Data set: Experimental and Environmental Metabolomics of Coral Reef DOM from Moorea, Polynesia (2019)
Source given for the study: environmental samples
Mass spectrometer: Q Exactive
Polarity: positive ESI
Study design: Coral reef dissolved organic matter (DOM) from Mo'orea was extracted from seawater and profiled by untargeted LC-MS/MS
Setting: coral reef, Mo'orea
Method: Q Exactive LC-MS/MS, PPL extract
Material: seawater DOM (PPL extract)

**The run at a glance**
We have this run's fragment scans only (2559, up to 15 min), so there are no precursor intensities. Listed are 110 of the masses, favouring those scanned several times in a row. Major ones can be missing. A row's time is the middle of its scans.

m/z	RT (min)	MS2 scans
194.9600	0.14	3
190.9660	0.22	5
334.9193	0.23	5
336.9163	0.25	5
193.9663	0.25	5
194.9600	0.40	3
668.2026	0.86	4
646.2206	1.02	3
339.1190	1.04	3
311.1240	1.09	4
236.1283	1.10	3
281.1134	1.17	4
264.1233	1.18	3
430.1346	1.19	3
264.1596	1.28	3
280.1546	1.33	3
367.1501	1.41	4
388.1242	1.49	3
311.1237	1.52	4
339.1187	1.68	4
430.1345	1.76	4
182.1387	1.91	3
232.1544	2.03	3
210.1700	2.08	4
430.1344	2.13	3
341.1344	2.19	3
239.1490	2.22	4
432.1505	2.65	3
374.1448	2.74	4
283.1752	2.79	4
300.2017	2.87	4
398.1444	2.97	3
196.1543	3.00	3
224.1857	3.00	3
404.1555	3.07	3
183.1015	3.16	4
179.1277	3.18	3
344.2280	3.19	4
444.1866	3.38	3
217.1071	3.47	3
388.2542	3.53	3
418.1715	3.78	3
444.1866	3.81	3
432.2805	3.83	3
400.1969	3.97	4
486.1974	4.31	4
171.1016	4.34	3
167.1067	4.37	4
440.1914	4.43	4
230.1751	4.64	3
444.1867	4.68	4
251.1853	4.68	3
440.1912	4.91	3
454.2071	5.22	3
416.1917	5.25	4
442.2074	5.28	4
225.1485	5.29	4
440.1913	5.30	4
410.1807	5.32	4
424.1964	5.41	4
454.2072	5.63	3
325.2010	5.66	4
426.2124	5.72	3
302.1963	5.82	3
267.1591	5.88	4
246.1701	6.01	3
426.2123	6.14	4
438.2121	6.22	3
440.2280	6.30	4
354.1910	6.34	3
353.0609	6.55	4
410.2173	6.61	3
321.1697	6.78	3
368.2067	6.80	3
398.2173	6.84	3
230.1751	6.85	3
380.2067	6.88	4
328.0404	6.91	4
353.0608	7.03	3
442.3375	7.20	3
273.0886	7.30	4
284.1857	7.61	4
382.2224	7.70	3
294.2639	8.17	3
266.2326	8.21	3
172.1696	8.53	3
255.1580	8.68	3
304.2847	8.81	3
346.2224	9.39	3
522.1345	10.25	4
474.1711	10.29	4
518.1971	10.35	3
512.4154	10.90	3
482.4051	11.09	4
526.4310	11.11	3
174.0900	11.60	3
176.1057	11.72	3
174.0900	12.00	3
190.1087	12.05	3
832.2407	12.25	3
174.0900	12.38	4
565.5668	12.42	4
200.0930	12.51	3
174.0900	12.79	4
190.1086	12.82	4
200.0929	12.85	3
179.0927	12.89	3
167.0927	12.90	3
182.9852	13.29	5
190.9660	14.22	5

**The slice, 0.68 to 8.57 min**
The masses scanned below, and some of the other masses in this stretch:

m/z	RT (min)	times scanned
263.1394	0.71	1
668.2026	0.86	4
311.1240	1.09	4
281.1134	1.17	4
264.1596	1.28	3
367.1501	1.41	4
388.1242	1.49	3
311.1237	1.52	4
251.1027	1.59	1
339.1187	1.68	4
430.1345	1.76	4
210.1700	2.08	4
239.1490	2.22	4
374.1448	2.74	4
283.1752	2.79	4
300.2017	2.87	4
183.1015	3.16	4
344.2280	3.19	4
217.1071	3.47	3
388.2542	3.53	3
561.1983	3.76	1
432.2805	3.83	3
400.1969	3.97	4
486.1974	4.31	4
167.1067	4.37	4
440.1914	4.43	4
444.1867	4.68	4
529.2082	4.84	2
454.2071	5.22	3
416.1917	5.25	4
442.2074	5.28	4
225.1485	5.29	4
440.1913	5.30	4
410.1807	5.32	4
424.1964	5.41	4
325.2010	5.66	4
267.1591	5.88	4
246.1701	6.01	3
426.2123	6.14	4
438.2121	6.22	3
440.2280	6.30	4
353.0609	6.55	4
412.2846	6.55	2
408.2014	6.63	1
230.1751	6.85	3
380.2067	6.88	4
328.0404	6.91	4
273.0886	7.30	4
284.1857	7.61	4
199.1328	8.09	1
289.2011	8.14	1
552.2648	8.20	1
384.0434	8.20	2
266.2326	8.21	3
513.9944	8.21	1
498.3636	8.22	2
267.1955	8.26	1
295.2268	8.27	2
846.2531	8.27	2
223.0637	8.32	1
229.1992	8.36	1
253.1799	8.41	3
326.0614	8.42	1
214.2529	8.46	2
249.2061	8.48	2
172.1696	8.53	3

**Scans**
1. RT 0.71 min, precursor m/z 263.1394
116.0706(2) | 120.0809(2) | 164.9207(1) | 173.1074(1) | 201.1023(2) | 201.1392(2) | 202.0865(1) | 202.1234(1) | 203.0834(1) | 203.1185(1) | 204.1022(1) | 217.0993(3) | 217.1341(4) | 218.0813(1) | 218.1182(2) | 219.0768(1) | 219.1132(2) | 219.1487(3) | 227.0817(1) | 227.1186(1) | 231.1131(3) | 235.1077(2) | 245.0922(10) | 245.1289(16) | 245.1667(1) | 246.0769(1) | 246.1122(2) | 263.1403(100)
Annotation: Best ion formula, uncertain: C14H19N2O3+. Estimated probability 0.90.
Assigned peaks: 263.1403 C14H19N2O3+ (precursor); 246.1122 C14H16NO3+ (loss of NH3); 245.1289 C14H17N2O2+ (loss of H2O); 235.1077 C12H15N2O3+ (loss of C2H4); 231.1131 C13H15N2O2+ (loss of CH4O); 227.1186 C14H15N2O+ (loss of 2 H2O); 219.1487 C13H19N2O+ (loss of CO2); 219.1132 C12H15N2O2+ (loss of C2H4O); 219.0768 C11H11N2O3+ (loss of C3H8); 218.1182 C13H16NO2+ (loss of CH3NO); 218.0813 C12H12NO3+ (loss of C2H7N); 217.1341 C13H17N2O+ (loss of CH2O2); 204.1022 C12H14NO2+ (loss of C2H5NO); 203.1185 C12H15N2O+ (loss of C2H4O2); 202.1234 C13H16NO+ (loss of CH3NO2); 202.0865 C12H12NO2+ (loss of C2H7NO); 201.1392 C13H17N2+ (loss of CH2O3); 201.1023 C12H13N2O+ (loss of C2H6O2); 173.1074 C11H13N2+ (loss of C3H6O3); 120.0809 C8H10N+; 116.0706 C5H10NO2+

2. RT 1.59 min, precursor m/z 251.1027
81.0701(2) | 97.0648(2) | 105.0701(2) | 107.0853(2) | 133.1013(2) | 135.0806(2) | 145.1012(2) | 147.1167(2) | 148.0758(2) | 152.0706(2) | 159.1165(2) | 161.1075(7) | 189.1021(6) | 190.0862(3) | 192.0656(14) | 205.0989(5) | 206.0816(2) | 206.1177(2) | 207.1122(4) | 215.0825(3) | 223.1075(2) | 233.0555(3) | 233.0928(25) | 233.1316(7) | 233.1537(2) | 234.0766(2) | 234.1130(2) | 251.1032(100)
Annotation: The ion is C12H15N2O4+. Estimated probability 1.00.
Assigned peaks: 251.1032 C12H15N2O4+ (precursor); 234.0766 C12H12NO4+ (loss of NH3); 233.0928 C12H13N2O3+ (loss of H2O); 223.1075 C11H15N2O3+ (loss of CO); 215.0825 C12H11N2O2+ (loss of 2 H2O); 207.1122 C11H15N2O2+ (loss of CO2); 206.0816 C11H12NO3+ (loss of CH3NO); 192.0656 C10H10NO3+ (loss of C2H5NO); 190.0862 C11H12NO2+ (loss of CH3NO2); 189.1021 C11H13N2O+ (loss of CH2O3); 161.1075 C10H13N2+ (loss of C2H2O4); 152.0706 C8H10NO2+ (loss of C4H5NO2); 148.0758 C9H10NO+; 147.1167 C11H15+; 145.1012 C11H13+; 135.0806 C9H11O+; 133.1013 C10H13+; 107.0853 C8H11+; 105.0701 C8H9+; 97.0648 C6H9O+; 81.0701 C6H9+

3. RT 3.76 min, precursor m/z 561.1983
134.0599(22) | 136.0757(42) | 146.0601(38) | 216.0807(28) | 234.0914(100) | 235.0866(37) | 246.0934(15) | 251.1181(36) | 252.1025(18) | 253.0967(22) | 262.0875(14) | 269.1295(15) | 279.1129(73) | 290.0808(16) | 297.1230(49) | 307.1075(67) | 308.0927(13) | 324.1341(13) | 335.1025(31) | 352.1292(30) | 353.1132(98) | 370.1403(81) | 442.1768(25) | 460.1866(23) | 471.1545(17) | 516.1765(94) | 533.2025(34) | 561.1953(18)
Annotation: Likely formula C29H28N4O8 ([M+H]+, ion C29H29N4O8+). Estimated probability 0.99.
Assigned peaks: 561.1953 C29H29N4O8+ (precursor); 533.2025 C28H29N4O7+ (loss of CO); 516.1765 C28H26N3O7+ (loss of CH3NO); 471.1545 C27H23N2O6+ (loss of C2H6N2O2); 460.1866 C26H26N3O5+; 442.1768 C26H24N3O4+; 370.1403 C19H20N3O5+; 353.1132 C19H17N2O5+; 352.1292 C19H18N3O4+; 335.1025 C19H15N2O4+; 324.1341 C18H18N3O3+; 308.0927 C18H14NO4+; 307.1075 C18H15N2O3+; 297.1230 C17H17N2O3+; 290.0808 C18H12NO3+; 279.1129 C17H15N2O2+; 269.1295 C16H17N2O2+; 253.0967 C15H13N2O2+; 252.1025 C16H14NO2+; 251.1181 C16H15N2O+; 246.0934 C5H16N3O8+; 235.0866 C15H11N2O+; 234.0914 C16H12NO+; 216.0807 C16H10N+; 146.0601 C9H8NO+; 136.0757 C8H10NO+; 134.0599 C8H8NO+

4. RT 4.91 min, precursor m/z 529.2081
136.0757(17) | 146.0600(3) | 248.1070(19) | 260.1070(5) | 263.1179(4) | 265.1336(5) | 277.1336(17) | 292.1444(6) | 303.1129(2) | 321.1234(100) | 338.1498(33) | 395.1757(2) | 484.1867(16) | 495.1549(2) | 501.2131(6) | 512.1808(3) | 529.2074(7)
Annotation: Likely formula C29H28N4O6 ([M+H]+, ion C29H29N4O6+). Estimated probability 0.98. Class: Carboxylic acids and derivatives.
Ranked candidates for C29H28N4O6 [M+H]+: NC1Cc2ccc(O)c(c2)-c2ccc3[nH]cc(c3c2)CC(C(=O)O)NC(=O)C(Cc2ccc(O)cc2)NC1=O (in silico): 0.07; NC1Cc2ccc(O)c(c2)-n2cc(c3ccccc32)CC(C(=O)O)NC(=O)C(Cc2ccc(O)cc2)NC1=O: 0.05; not listed: 0.88
Assigned peaks: 529.2074 C29H29N4O6+ (precursor); 501.2131 C28H29N4O5+ (loss of CO); 484.1867 C28H26N3O5+ (loss of CH3NO); 338.1498 C19H20N3O3+; 321.1234 C19H17N2O3+; 292.1444 C18H18N3O+; 277.1336 C18H17N2O+; 265.1336 C17H17N2O+; 263.1179 C17H15N2O+; 260.1070 C18H14NO+; 248.1070 C17H14NO+; 136.0757 C8H10NO+

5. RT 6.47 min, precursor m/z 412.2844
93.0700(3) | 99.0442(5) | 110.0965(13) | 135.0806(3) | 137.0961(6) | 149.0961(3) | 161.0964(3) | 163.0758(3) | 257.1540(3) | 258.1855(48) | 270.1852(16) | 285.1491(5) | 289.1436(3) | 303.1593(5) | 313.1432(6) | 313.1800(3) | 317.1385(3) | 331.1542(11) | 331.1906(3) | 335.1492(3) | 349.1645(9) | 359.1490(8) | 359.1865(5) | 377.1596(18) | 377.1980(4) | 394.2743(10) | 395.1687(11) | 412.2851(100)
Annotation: The ion is C26H38NO3+. Estimated probability 0.97.
Assigned peaks: 412.2851 C26H38NO3+ (precursor); 394.2743 C26H36NO2+ (loss of H2O); 313.1800 C20H25O3+ (loss of C6H13N); 285.1491 C18H21O3+; 270.1852 C18H24NO+; 258.1855 C17H24NO+; 257.1540 C17H21O2+; 163.0758 C10H11O2+; 161.0964 C11H13O+; 149.0961 C10H13O+; 137.0961 C9H13O+; 135.0806 C9H11O+; 110.0965 C7H12N+; 99.0442 C5H7O2+; 93.0700 C7H9+

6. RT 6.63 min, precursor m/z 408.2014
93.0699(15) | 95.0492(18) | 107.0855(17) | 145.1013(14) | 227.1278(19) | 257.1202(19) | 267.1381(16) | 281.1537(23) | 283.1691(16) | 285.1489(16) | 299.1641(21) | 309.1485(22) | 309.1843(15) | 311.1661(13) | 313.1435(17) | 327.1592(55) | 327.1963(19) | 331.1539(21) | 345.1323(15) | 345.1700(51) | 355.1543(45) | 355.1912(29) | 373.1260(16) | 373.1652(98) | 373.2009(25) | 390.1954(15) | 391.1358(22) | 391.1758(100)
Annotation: Likely formula C21H26O7 ([M+NH4]+, ion C21H30NO7+). Estimated probability 0.92.
Assigned peaks: 391.1758 C21H27O7+ (loss of NH3); 373.1652 C21H25O6+ (loss of H2O + NH3); 355.1543 C21H23O5+ (loss of 2 H2O + NH3); 345.1700 C20H25O5+ (loss of CH5NO2); 331.1539 C19H23O5+ (loss of C2H7NO2); 327.1592 C20H23O4+; 313.1435 C19H21O4+; 309.1485 C20H21O3+; 299.1641 C19H23O3+; 285.1489 C18H21O3+; 283.1691 C19H23O2+; 281.1537 C19H21O2+; 267.1381 C18H19O2+; 257.1202 C19H15N+•; 227.1278 C12H19O4+; 145.1013 C11H13+; 107.0855 C8H11+; 95.0492 C6H7O+; 93.0699 C7H9+

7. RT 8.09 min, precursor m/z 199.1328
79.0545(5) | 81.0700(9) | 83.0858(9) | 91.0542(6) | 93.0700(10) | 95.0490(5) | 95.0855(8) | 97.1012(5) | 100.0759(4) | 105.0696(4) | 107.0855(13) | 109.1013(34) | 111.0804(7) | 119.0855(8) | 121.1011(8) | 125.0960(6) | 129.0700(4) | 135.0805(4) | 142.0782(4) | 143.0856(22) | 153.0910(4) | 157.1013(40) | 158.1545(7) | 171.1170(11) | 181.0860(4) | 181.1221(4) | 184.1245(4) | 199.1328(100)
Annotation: Likely formula C11H18O3 ([M+H]+, ion C11H19O3+). Estimated probability 0.89.
Assigned peaks: 199.1328 C11H19O3+ (precursor); 181.1221 C11H17O2+ (loss of H2O); 153.0910 C9H13O2+ (loss of C2H6O); 135.0805 C9H11O+; 129.0700 C10H9+; 125.0960 C8H13O+ (loss of C3H6O2); 121.1011 C9H13+ (loss of C2H6O3); 119.0855 C9H11+; 111.0804 C7H11O+ (loss of C4H8O2); 109.1013 C8H13+ (loss of C3H6O3); 107.0855 C8H11+ (loss of C3H8O3); 105.0696 C8H9+; 97.1012 C7H13+; 95.0855 C7H11+; 95.0490 C6H7O+; 93.0700 C7H9+; 91.0542 C7H7+; 83.0858 C6H11+; 81.0700 C6H9+; 79.0545 C6H7+

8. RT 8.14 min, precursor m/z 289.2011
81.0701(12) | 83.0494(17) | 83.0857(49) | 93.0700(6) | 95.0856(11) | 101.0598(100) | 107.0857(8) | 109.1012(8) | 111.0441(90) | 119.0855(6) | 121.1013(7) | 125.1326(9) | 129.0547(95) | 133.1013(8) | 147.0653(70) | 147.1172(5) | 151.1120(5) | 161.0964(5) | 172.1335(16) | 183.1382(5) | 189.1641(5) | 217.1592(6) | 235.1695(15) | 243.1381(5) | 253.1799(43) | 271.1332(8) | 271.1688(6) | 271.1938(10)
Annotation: [M+H]+ of C15H28O5; a weak lead is 6-(9-hydroxynonoxy)-6-oxohexanoic acid, O=C(O)CCCCC(=O)OCCCCCCCCCO or something close to it. Estimated probability 0.51.
Ranked candidates for C15H28O5 [M+H]+: 6-(9-hydroxynonoxy)-6-oxohexanoic acid, O=C(O)CCCCC(=O)OCCCCCCCCCO: 0.37; not listed: 0.63
Assigned peaks: 253.1799 C15H25O3+ (loss of 2 H2O); 235.1695 C15H23O2+ (loss of 3 H2O); 217.1592 C15H21O+; 189.1641 C14H21+; 183.1382 C11H19O2+; 151.1120 C10H15O+; 147.1172 C11H15+; 147.0653 C6H11O4+; 133.1013 C10H13+; 129.0547 C6H9O3+; 125.1326 C9H17+; 121.1013 C9H13+; 119.0855 C9H11+; 111.0441 C6H7O2+; 109.1012 C8H13+; 107.0857 C8H11+; 101.0598 C5H9O2+; 95.0856 C7H11+; 93.0700 C7H9+; 83.0857 C6H11+; 83.0494 C5H7O+; 81.0701 C6H9+

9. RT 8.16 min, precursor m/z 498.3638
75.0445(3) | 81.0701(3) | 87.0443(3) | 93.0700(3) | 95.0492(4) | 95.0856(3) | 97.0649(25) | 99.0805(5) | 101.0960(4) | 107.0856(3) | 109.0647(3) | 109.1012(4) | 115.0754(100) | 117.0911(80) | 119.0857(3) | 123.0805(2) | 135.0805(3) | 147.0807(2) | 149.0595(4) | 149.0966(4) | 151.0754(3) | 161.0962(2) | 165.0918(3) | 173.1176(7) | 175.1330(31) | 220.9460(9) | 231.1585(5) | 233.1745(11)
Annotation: Likely formula C24H48O9 ([M+NH4]+, ion C24H52NO9+). Estimated probability 0.90.
Assigned peaks: 233.1745 C12H25O4+; 231.1585 C12H23O4+; 175.1330 C9H19O3+; 173.1176 C9H17O3+; 149.0595 C9H9O2+; 117.0911 C6H13O2+; 115.0754 C6H11O2+; 101.0960 C6H13O+; 99.0805 C6H11O+; 97.0649 C6H9O+; 95.0492 C6H7O+

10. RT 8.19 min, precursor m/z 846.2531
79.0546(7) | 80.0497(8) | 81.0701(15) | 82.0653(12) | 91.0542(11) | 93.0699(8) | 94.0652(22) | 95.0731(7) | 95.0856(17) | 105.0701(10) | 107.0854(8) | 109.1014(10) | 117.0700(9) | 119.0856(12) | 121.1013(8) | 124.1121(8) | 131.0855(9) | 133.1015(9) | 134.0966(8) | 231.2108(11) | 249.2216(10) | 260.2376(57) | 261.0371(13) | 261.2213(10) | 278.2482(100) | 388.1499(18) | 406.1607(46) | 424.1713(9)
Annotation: Low-mass fragments fit 134.0966 C9H12N+, 133.1015 C10H13+, 131.0855 C10H11+, 124.1121 C8H14N+, 121.1013 C9H13+, 119.0856 C9H11+, 117.0700 C9H9+, 109.1014 C8H13+, 107.0854 C8H11+, 105.0701 C8H9+, 95.0856 C7H11+, 94.0652 C6H8N+, 93.0699 C7H9+, 91.0542 C7H7+, 82.0653 C5H8N+, 81.0701 C6H9+, 80.0497 C5H6N+, 79.0546 C6H7+. No confident formula. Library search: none.

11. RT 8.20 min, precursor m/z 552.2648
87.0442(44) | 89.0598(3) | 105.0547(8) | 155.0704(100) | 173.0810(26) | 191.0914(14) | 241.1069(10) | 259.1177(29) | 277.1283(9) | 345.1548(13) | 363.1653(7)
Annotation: Likely CC(O)CC(=O)OC(C)CC(=O)OC(C)CC(=O)OC(C)CC(=O)OC(C)CC(=O)OC(C)CC(=O)O (C24H38O13, [M+NH4]+). Estimated probability 0.76. Class: Carboxylic acids and derivatives.
Ranked candidates for C24H38O13 [M+NH4]+: CC(O)CC(=O)OC(C)CC(=O)OC(C)CC(=O)OC(C)CC(=O)OC(C)CC(=O)OC(C)CC(=O)O: 0.76; not listed: 0.24
Assigned peaks: 363.1653 C16H27O9+; 345.1548 C16H25O8+; 277.1283 C12H21O7+; 259.1177 C12H19O6+; 241.1069 C12H17O5+; 191.0914 C8H15O5+; 173.0810 C8H13O4+; 155.0704 C8H11O3+; 105.0547 C4H9O3+; 87.0442 C4H7O2+

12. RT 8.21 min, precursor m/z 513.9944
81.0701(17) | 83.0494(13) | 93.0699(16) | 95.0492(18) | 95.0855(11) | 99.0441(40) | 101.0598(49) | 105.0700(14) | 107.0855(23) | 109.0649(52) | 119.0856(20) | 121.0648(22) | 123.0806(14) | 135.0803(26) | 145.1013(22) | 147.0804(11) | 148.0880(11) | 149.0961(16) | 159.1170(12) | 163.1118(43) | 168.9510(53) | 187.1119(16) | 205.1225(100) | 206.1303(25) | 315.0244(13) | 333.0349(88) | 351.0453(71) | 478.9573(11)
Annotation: Precursor loses H2O + NH3 to 478.9573. Low-mass fragments fit 163.1118 C11H15O+, 159.1170 C12H15+, 149.0961 C10H13O+, 145.1013 C11H13+, 135.0803 C9H11O+, 123.0806 C8H11O+, 121.0648 C8H9O+, 119.0856 C9H11+, 109.0649 C7H9O+, 107.0855 C8H11+, 105.0700 C8H9+, 101.0598 C5H9O2+, 99.0441 C5H7O2+, 95.0855 C7H11+, 95.0492 C6H7O+, 93.0699 C7H9+, 83.0494 C5H7O+, 81.0701 C6H9+. No confident formula. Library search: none.

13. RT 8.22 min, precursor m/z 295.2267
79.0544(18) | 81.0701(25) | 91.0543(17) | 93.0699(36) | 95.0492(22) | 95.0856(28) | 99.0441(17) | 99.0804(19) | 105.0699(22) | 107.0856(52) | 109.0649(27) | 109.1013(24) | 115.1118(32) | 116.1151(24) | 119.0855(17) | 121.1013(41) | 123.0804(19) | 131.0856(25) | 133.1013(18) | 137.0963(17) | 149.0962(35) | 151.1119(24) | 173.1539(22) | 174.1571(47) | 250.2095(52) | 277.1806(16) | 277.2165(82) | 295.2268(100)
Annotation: Likely formula C18H30O3 ([M+H]+, ion C18H31O3+). Estimated probability 0.84.
Assigned peaks: 295.2268 C18H31O3+ (precursor); 277.2165 C18H29O2+ (loss of H2O); 173.1539 C10H21O2+; 151.1119 C10H15O+; 149.0962 C10H13O+; 137.0963 C9H13O+; 133.1013 C10H13+; 131.0856 C10H11+; 123.0804 C8H11O+; 121.1013 C9H13+; 119.0855 C9H11+; 115.1118 C7H15O+; 109.1013 C8H13+; 109.0649 C7H9O+; 107.0856 C8H11+; 105.0699 C8H9+; 99.0804 C6H11O+; 99.0441 C5H7O2+; 95.0856 C7H11+; 95.0492 C6H7O+; 93.0699 C7H9+; 91.0543 C7H7+; 81.0701 C6H9+; 79.0544 C6H7+

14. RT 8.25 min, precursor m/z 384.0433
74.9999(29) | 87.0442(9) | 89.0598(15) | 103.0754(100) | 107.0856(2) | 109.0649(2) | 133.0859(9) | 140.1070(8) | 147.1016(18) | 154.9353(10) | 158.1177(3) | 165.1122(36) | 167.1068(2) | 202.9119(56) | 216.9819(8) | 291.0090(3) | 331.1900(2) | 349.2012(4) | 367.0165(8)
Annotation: Low-mass fragments fit 165.1122 C7H17O4+, 147.1016 C7H15O3+, 140.1070 C8H14NO+, 133.0859 C6H13O3+, 103.0754 C5H11O2+, 89.0598 C4H9O2+, 87.0442 C4H7O2+. Formula candidates: C14H20Cl2NO5S+ 0.15. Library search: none.

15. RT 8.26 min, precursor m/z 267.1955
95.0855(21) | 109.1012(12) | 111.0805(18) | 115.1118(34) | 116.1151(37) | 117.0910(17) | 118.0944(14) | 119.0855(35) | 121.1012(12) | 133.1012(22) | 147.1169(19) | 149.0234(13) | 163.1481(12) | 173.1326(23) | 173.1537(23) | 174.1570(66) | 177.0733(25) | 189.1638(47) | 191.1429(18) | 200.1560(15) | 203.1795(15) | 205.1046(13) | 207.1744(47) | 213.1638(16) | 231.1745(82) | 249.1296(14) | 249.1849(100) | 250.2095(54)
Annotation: Likely formula C16H26O3 ([M+H]+, ion C16H27O3+). Estimated probability 0.84.
Assigned peaks: 249.1849 C16H25O2+ (loss of H2O); 231.1745 C16H23O+ (loss of 2 H2O); 213.1638 C16H21+ (loss of 3 H2O); 207.1744 C14H23O+ (loss of C2H4O2); 203.1795 C15H23+ (loss of CH2O2 + H2O); 200.1560 C15H20+•; 191.1429 C13H19O+ (loss of C3H8O2); 189.1638 C14H21+ (loss of C2H6O3); 173.1537 C10H21O2+ (loss of C6H6O); 173.1326 C13H17+; 163.1481 C12H19+; 147.1169 C11H15+; 133.1012 C10H13+; 121.1012 C9H13+; 119.0855 C9H11+; 117.0910 C6H13O2+; 115.1118 C7H15O+; 111.0805 C7H11O+; 109.1012 C8H13+; 95.0855 C7H11+

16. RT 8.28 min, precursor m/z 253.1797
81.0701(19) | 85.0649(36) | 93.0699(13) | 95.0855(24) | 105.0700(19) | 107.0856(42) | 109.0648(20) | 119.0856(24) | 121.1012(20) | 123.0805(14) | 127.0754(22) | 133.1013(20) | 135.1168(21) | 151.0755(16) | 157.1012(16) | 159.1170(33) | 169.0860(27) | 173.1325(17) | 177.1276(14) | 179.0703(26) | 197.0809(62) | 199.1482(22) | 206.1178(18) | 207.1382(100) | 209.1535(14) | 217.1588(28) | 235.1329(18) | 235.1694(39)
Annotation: Likely formula C15H24O3 ([M+H]+, ion C15H25O3+). Estimated probability 0.83.
Assigned peaks: 235.1694 C15H23O2+ (loss of H2O); 217.1588 C15H21O+ (loss of 2 H2O); 209.1535 C13H21O2+ (loss of C2H4O); 207.1382 C13H19O2+ (loss of C2H6O); 199.1482 C15H19+ (loss of 3 H2O); 177.1276 C12H17O+ (loss of C3H8O2); 173.1325 C13H17+; 169.0860 C9H13O3+ (loss of C6H12); 159.1170 C12H15+; 157.1012 C12H13+; 151.0755 C9H11O2+; 135.1168 C10H15+; 133.1013 C10H13+; 127.0754 C7H11O2+; 123.0805 C8H11O+; 121.1012 C9H13+; 119.0856 C9H11+; 109.0648 C7H9O+; 107.0856 C8H11+; 105.0700 C8H9+; 95.0855 C7H11+; 93.0699 C7H9+; 85.0649 C5H9O+; 81.0701 C6H9+

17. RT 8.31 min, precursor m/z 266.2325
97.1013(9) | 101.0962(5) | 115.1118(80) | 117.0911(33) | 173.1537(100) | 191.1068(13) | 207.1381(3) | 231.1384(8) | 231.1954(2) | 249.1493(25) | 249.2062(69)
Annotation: [M+NH4]+ of C13H28O4; best candidate, uncertain: Tri(propylene glycol) butyl ether, CCCCOCC(C)OCC(C)OCC(C)O. Estimated probability 0.70. Class: Organooxygen compounds.
Ranked candidates for C13H28O4 [M+NH4]+: Tri(propylene glycol) butyl ether, CCCCOCC(C)OCC(C)OCC(C)O: 0.70; 3-[3-(3-butoxypropoxy)propoxy]propan-1-ol, CCCCOCCCOCCCOCCCO: 0.08; not listed: 0.22
Assigned peaks: 249.2062 C13H29O4+ (loss of NH3); 173.1537 C10H21O2+; 117.0911 C6H13O2+; 115.1118 C7H15O+; 101.0962 C6H13O+; 97.1013 C7H13+

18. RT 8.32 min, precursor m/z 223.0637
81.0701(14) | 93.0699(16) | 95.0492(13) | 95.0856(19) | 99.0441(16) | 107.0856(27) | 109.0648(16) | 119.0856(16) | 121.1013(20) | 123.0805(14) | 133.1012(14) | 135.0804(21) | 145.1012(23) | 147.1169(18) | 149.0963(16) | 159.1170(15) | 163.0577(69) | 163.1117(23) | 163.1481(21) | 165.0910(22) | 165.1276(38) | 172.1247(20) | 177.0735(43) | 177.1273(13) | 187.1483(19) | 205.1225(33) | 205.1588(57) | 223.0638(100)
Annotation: Low-mass fragments fit 135.0804 C9H11O+, 119.0856 C9H11+, 109.0648 C7H9O+, 107.0856 C8H11+, 99.0441 C5H7O2+, 95.0856 C7H11+, 95.0492 C6H7O+, 93.0699 C7H9+, 81.0701 C6H9+. No confident formula. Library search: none.

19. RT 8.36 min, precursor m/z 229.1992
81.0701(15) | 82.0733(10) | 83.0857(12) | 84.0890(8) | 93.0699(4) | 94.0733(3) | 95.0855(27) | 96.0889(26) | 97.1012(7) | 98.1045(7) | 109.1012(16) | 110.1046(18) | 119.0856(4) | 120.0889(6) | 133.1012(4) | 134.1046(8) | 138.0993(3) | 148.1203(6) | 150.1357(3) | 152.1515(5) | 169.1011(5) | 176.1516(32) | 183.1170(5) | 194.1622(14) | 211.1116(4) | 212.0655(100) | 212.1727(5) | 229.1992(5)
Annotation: The ion is C13H26NO2+. What was isolated is the M+1 isotope of that ion.

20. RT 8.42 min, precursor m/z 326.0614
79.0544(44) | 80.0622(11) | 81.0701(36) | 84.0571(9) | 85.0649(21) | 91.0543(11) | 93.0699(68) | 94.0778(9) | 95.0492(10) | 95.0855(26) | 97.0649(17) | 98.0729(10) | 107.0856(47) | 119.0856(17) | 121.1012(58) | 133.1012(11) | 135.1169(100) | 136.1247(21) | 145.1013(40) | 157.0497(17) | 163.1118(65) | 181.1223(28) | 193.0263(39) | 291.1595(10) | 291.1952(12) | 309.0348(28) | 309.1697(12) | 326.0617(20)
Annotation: Precursor loses NH3 to 309.0348. Low-mass fragments fit 157.0497 C7H9O4+, 121.1012 C9H13+, 119.0856 C9H11+, 107.0856 C8H11+, 97.0649 C6H9O+, 95.0855 C7H11+, 95.0492 C6H7O+, 93.0699 C7H9+, 91.0543 C7H7+, 85.0649 C5H9O+, 81.0701 C6H9+, 79.0544 C6H7+. Formula candidates: C15H17ClNO3S+ 0.25. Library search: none.

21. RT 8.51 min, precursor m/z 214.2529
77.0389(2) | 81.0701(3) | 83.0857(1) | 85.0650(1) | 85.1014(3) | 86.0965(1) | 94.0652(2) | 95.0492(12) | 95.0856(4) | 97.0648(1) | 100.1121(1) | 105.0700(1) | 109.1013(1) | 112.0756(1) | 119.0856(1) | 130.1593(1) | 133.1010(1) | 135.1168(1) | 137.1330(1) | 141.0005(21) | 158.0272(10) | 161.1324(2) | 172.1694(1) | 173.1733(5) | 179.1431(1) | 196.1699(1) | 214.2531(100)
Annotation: Best ion formula, uncertain: C14H32N+.

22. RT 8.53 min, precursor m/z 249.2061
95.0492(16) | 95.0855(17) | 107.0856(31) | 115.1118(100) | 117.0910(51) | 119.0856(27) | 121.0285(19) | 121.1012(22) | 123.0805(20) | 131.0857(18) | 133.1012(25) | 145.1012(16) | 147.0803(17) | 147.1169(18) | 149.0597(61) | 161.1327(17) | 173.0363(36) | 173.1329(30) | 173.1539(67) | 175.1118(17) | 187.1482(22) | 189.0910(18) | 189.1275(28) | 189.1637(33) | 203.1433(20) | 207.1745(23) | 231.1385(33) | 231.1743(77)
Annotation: Likely formula C13H28O4 ([M+H]+, ion C13H29O4+).

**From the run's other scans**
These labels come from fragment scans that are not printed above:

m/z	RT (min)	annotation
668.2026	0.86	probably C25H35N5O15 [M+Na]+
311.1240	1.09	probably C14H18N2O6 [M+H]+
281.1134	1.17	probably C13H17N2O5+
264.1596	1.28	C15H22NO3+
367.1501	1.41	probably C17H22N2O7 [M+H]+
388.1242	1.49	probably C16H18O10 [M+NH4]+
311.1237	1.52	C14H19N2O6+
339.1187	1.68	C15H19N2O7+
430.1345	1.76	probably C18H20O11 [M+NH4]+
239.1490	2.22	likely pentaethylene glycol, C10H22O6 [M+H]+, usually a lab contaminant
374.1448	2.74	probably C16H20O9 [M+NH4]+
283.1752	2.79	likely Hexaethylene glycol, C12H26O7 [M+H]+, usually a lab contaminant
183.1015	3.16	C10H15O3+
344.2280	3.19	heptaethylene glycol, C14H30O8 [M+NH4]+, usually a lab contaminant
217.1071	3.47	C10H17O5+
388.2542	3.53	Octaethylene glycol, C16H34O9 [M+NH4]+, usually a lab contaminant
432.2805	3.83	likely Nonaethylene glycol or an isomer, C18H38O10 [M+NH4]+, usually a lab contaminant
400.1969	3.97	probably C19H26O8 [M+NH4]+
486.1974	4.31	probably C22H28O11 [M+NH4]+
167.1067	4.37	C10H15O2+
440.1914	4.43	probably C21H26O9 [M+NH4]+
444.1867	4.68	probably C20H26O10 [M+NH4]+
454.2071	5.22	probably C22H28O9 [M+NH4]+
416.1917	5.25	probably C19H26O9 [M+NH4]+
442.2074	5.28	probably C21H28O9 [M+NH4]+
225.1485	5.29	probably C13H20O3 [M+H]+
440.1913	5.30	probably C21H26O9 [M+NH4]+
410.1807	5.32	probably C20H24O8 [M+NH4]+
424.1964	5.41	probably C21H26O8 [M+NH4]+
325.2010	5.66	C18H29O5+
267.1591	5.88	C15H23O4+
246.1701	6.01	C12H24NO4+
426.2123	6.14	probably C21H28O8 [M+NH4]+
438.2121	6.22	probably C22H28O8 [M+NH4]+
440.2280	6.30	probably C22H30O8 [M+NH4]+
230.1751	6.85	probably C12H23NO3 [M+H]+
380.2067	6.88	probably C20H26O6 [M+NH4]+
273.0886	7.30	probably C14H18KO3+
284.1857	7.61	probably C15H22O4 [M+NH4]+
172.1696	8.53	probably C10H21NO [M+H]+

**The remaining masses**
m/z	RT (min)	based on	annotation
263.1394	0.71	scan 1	tentatively C14H19N2O3+
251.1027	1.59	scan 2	C12H15N2O4+
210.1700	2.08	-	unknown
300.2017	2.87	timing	probably [M+NH4]+ of the molecule that gives 283.1752 (likely Hexaethylene glycol), usually a lab contaminant
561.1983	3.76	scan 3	probably C29H28N4O8 [M+H]+
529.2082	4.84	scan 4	probably C29H28N4O6 [M+H]+
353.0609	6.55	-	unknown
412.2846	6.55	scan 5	C26H38NO3+
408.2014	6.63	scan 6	probably C21H26O7 [M+NH4]+
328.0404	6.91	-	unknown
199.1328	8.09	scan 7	probably C11H18O3 [M+H]+
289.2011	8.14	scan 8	tentatively 6-(9-hydroxynonoxy)-6-oxohexanoic acid or an isomer, C15H28O5 [M+H]+, usually a lab contaminant
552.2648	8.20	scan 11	likely CC(O)CC(=O)OC(C)CC(=O)OC(C)CC(=O)OC(C)CC(=O)OC(C)CC(=O)OC(C)CC(=O)O, C24H38O13 [M+NH4]+, usually a lab contaminant
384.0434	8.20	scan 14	unknown
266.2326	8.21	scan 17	tentatively Tri(propylene glycol) butyl ether, C13H28O4 [M+NH4]+, usually a lab contaminant
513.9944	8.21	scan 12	unknown
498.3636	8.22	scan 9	probably C24H48O9 [M+NH4]+
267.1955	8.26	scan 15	probably C16H26O3 [M+H]+
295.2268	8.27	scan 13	probably C18H30O3 [M+H]+
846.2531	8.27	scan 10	unknown
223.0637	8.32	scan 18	unknown
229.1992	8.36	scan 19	perhaps an isotope peak of C13H26NO2+
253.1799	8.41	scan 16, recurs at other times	probably C15H24O3 [M+H]+ (perhaps background, or a peak's tail)
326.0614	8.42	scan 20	unknown
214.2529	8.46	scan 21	tentatively C14H32N+
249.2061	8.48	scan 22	probably C13H28O4 [M+H]+

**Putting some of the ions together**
- At 2.79 min, 2 masses probably come from one molecule, likely Hexaethylene glycol (C12H26O7), usually a lab contaminant: 283.1752 [M+H]+ and 300.2017 [M+NH4]+.